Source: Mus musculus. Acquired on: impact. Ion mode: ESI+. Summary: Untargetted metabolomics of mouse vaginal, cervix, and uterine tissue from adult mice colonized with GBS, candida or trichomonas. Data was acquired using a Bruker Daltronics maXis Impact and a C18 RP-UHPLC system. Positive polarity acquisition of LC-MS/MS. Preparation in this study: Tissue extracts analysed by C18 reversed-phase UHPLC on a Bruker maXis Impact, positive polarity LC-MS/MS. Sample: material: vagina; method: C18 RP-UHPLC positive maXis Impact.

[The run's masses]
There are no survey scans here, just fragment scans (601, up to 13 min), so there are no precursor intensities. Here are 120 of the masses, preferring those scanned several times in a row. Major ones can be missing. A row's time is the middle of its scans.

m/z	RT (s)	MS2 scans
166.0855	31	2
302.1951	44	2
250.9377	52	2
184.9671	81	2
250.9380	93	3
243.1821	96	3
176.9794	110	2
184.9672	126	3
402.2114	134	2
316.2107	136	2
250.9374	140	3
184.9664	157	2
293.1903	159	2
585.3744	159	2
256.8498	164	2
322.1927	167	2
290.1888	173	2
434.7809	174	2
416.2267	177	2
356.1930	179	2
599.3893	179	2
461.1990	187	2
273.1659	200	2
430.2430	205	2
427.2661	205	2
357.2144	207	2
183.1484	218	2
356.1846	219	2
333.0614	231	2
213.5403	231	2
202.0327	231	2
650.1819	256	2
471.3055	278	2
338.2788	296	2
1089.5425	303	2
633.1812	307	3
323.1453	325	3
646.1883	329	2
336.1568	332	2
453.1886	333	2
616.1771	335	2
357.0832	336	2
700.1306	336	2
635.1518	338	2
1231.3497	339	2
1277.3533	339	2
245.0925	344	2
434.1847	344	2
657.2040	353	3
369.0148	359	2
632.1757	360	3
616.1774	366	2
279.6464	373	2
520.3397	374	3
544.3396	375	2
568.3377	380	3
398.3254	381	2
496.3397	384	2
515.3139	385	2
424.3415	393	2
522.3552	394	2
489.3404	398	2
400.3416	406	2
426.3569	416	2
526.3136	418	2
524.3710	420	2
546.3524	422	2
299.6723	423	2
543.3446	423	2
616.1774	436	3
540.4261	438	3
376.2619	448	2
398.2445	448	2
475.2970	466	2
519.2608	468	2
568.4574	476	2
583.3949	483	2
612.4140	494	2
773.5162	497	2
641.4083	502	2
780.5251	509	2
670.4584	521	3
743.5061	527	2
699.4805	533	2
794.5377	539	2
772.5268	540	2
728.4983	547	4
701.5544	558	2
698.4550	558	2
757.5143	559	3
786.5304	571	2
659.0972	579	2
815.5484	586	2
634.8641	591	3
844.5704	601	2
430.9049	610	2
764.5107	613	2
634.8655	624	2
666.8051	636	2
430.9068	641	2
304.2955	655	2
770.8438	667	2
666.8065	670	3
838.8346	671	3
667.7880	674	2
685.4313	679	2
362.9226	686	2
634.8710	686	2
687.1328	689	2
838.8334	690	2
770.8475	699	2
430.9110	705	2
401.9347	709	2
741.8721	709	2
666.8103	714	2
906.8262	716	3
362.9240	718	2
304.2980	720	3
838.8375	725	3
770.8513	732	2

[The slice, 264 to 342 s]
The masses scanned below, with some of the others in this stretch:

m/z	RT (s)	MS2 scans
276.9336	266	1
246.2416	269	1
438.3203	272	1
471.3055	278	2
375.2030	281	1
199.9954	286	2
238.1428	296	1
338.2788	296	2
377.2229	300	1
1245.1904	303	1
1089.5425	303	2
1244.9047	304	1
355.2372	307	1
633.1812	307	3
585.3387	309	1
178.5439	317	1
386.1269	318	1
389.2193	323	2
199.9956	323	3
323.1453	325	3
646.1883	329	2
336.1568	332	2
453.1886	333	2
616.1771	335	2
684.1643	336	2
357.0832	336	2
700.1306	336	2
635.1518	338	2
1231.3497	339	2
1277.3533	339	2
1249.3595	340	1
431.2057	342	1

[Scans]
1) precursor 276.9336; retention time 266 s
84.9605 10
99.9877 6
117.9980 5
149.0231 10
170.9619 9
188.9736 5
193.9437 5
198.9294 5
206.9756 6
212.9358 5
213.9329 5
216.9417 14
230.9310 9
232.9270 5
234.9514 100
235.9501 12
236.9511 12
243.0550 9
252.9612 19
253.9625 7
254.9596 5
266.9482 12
Likely inorganic or metal-containing ion.

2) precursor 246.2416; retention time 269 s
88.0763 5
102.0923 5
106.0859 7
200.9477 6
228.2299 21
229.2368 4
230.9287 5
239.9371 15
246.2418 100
Composition C14H32NO2+; not identified further. A better scan would help confirm this.

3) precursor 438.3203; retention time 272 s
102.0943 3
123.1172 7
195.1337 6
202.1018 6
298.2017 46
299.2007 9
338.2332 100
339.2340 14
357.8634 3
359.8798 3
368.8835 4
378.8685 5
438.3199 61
Ranked ion formulas (unconfirmed): C25H44NO5+ 0.73. If C25H44NO5+: peaks explained: 338.2332 C19H32NO4+, 298.2017 C16H28NO4+, 123.1172 C9H15+. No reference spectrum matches.

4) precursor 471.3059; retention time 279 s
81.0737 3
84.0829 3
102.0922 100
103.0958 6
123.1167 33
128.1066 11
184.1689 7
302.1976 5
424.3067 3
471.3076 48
C24H43N2O7+; most likely C24H42N2O7 as [M+H]+. No structure assigned.
Fragment ions: 102.0922 = C5H12NO+; 123.1167 = C9H15+; 128.1066 = C7H14NO+; 184.1689 = C11H22NO+; 302.1976 = C15H28NO5+; 471.3076 = C24H43N2O7+ precursor

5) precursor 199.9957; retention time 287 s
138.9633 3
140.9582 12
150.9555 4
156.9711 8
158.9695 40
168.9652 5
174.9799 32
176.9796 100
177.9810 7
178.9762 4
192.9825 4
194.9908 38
Likely inorganic or metal-containing ion.

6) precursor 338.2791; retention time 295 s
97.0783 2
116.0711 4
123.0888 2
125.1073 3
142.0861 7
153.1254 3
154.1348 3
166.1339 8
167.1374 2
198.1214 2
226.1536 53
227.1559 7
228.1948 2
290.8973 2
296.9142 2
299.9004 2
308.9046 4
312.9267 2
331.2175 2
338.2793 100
Ion formula probably C19H36N3O2+.
Fragment ions: 116.0711 = C5H10NO2+; 125.1073 = C7H13N2+; 142.0861 = C7H12NO2+; 154.1348 = C8H16N3+; 166.1339 = C9H16N3+; 226.1536 = C11H20N3O2+; 228.1948 = C13H26NO2+; 338.2793 = C19H36N3O2+ precursor

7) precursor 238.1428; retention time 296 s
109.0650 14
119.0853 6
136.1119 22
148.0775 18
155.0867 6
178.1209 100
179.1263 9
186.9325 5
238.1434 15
Composition C13H20NO3+; not identified further. A better scan would help confirm this.

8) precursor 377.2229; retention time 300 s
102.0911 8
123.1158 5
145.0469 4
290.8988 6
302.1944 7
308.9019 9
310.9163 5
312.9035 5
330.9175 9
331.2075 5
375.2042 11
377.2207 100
Ion formula probably C24H29N2O2+. A better scan would help confirm this.

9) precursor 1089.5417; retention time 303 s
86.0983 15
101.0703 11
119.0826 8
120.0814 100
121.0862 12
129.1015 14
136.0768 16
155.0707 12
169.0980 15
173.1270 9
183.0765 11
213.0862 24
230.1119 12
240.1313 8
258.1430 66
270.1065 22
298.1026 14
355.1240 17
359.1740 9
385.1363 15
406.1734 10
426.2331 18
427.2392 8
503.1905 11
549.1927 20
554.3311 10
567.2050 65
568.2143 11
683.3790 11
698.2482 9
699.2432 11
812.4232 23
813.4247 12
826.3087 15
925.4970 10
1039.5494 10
Small ions: 136.0768 C8H10NO+, 120.0814 C8H10N+, 101.0703 C4H9N2O+. Possible markers: 136.0768 (tyrosine immonium), 120.0814 (phenylalanine immonium). No formula scored well. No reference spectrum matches.

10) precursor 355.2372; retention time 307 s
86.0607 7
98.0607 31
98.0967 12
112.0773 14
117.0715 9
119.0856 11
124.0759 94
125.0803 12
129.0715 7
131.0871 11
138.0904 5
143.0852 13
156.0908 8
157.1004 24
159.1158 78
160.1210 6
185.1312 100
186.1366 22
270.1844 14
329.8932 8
Ion formula probably C22H31N2O2+.
Fragment ions: 86.0607 = C4H8NO+; 98.0607 = C5H8NO+; 98.0967 = C6H12N+; 119.0856 = C9H11+; 124.0759 = C7H10NO+; 138.0904 = C8H12NO+; 143.0852 = C11H11+; 157.1004 = C12H13+; 159.1158 = C12H15+; 185.1312 = C14H17+; 270.1844 = C18H24NO+ loss of C4H7NO

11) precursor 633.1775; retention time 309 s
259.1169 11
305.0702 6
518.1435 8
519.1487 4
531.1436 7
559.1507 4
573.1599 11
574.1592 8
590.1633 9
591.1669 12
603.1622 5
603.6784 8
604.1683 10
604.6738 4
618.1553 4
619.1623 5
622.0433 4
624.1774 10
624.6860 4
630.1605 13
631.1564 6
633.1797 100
Ion formula probably C28H34NaO15+. A better scan would help confirm this.

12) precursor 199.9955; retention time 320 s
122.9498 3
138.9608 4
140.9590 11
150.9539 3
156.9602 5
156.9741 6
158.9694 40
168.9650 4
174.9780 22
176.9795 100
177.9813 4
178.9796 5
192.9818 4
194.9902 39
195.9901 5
Likely inorganic or metal-containing ion.

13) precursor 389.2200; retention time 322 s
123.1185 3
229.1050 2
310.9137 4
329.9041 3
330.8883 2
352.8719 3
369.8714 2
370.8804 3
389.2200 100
Ion formula probably C23H30N2NaO2+. A better scan would help confirm this.

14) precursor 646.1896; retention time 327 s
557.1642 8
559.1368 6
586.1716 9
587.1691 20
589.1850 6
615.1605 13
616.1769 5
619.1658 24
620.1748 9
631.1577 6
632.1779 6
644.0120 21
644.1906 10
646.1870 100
Losses from the precursor: CH2O to 616.1769, C2H4O2 to 586.1716. No formula scored well. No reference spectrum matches.

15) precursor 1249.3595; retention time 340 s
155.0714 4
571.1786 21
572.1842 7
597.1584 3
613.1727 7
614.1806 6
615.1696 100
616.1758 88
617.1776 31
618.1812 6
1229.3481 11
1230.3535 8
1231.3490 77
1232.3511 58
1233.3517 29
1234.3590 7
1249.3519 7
Losses from the precursor: H2O to 1231.3490, HF to 1229.3481. No formula scored well. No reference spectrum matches.

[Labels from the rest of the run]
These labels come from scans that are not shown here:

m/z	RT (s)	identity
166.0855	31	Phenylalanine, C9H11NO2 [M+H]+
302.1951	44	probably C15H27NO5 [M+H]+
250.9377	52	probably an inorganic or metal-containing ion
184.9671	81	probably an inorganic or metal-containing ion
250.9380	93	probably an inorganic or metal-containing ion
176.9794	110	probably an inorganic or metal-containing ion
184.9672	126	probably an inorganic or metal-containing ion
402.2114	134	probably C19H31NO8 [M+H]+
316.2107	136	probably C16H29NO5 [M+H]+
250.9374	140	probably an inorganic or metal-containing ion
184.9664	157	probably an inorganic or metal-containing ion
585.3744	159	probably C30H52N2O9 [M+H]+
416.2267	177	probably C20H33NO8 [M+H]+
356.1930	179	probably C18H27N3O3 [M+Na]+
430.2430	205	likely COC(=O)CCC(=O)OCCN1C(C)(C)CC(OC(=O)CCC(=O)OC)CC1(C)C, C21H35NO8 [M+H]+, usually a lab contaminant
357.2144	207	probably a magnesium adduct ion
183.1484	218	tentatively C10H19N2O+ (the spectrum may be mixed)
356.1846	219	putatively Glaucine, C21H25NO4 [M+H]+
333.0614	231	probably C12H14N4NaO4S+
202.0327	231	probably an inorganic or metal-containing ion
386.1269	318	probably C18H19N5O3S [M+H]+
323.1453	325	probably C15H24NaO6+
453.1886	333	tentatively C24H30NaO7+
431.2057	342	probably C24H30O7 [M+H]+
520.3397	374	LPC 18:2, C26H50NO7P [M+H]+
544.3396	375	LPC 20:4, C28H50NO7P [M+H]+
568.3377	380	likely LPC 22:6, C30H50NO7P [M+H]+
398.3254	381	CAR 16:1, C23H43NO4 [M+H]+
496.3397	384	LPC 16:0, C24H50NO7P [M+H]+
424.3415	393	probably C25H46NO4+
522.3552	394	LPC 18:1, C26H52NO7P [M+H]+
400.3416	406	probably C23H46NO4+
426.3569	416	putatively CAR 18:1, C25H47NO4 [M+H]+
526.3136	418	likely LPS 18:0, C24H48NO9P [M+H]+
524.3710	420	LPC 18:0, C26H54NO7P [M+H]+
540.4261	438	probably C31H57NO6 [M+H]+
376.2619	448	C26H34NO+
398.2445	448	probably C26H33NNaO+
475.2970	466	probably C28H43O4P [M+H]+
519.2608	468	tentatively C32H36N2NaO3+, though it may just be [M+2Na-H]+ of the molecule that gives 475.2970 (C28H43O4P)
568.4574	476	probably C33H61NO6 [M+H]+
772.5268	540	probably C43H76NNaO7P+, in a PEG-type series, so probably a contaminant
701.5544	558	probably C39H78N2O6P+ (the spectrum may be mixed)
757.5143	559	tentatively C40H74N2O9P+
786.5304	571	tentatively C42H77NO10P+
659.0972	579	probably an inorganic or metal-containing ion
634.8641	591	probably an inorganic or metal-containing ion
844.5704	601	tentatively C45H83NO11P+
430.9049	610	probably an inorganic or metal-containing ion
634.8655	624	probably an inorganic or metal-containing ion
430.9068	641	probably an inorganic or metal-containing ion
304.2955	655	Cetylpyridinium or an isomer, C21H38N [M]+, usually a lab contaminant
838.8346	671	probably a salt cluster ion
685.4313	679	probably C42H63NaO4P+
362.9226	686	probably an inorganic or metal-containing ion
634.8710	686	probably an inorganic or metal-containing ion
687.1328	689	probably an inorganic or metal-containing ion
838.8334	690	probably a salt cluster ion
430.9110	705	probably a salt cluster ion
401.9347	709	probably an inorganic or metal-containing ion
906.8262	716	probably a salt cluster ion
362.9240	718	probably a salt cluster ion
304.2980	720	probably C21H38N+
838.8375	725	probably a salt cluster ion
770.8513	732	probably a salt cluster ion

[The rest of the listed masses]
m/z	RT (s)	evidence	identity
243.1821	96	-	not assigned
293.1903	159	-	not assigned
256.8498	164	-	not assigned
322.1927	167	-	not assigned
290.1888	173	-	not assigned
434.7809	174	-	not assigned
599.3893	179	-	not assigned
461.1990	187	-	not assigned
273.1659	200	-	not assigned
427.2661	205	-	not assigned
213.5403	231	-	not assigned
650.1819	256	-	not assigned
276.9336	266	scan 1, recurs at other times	probably an inorganic or metal-containing ion (perhaps background, or a peak's tail)
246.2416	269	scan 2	probably C14H32NO2+
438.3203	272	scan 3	not assigned
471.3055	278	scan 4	probably C24H42N2O7 [M+H]+
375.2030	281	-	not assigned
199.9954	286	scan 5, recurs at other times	probably an inorganic or metal-containing ion (perhaps background, or a peak's tail)
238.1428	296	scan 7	probably C13H20NO3+
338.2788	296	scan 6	tentatively C19H36N3O2+
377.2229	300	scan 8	tentatively C24H29N2O2+
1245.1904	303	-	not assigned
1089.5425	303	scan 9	not assigned
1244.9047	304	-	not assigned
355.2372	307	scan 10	tentatively C22H31N2O2+
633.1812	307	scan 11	tentatively C28H34NaO15+
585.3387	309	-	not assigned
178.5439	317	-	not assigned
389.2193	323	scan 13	tentatively C23H30N2NaO2+
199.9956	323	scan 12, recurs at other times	probably an inorganic or metal-containing ion (perhaps background, or a peak's tail)
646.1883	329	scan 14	not assigned
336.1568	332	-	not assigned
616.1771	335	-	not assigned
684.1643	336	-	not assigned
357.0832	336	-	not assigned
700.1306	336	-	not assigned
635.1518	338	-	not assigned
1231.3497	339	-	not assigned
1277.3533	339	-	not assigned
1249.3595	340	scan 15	not assigned
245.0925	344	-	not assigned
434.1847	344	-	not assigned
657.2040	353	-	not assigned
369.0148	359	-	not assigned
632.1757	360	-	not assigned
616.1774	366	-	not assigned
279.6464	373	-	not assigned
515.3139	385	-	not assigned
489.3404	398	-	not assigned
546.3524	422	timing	probably [M+Na]+ of the molecule that gives 524.3710 (LPC 18:0)
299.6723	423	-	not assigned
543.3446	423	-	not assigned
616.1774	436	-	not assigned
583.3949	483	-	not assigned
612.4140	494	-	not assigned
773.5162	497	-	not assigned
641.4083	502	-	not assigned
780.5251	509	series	probably a PEG-type polymer or detergent, one of a series 44.026 Da apart in neutral mass
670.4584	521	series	probably a PEG-type polymer or detergent, one of a series 44.026 Da apart in neutral mass
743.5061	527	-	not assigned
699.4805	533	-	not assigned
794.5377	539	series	probably a PEG-type polymer or detergent, one of a series 44.026 Da apart in neutral mass
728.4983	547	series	probably a PEG-type polymer or detergent, one of a series 44.026 Da apart in neutral mass
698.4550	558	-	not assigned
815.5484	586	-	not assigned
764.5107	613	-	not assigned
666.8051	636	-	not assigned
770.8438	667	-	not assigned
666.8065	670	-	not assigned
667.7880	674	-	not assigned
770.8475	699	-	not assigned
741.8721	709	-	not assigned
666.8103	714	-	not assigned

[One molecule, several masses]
- At 420 s, 2 masses probably come from one molecule, LPC 18:0 (C26H54NO7P): 524.3710 [M+H]+ and 546.3524 [M+Na]+.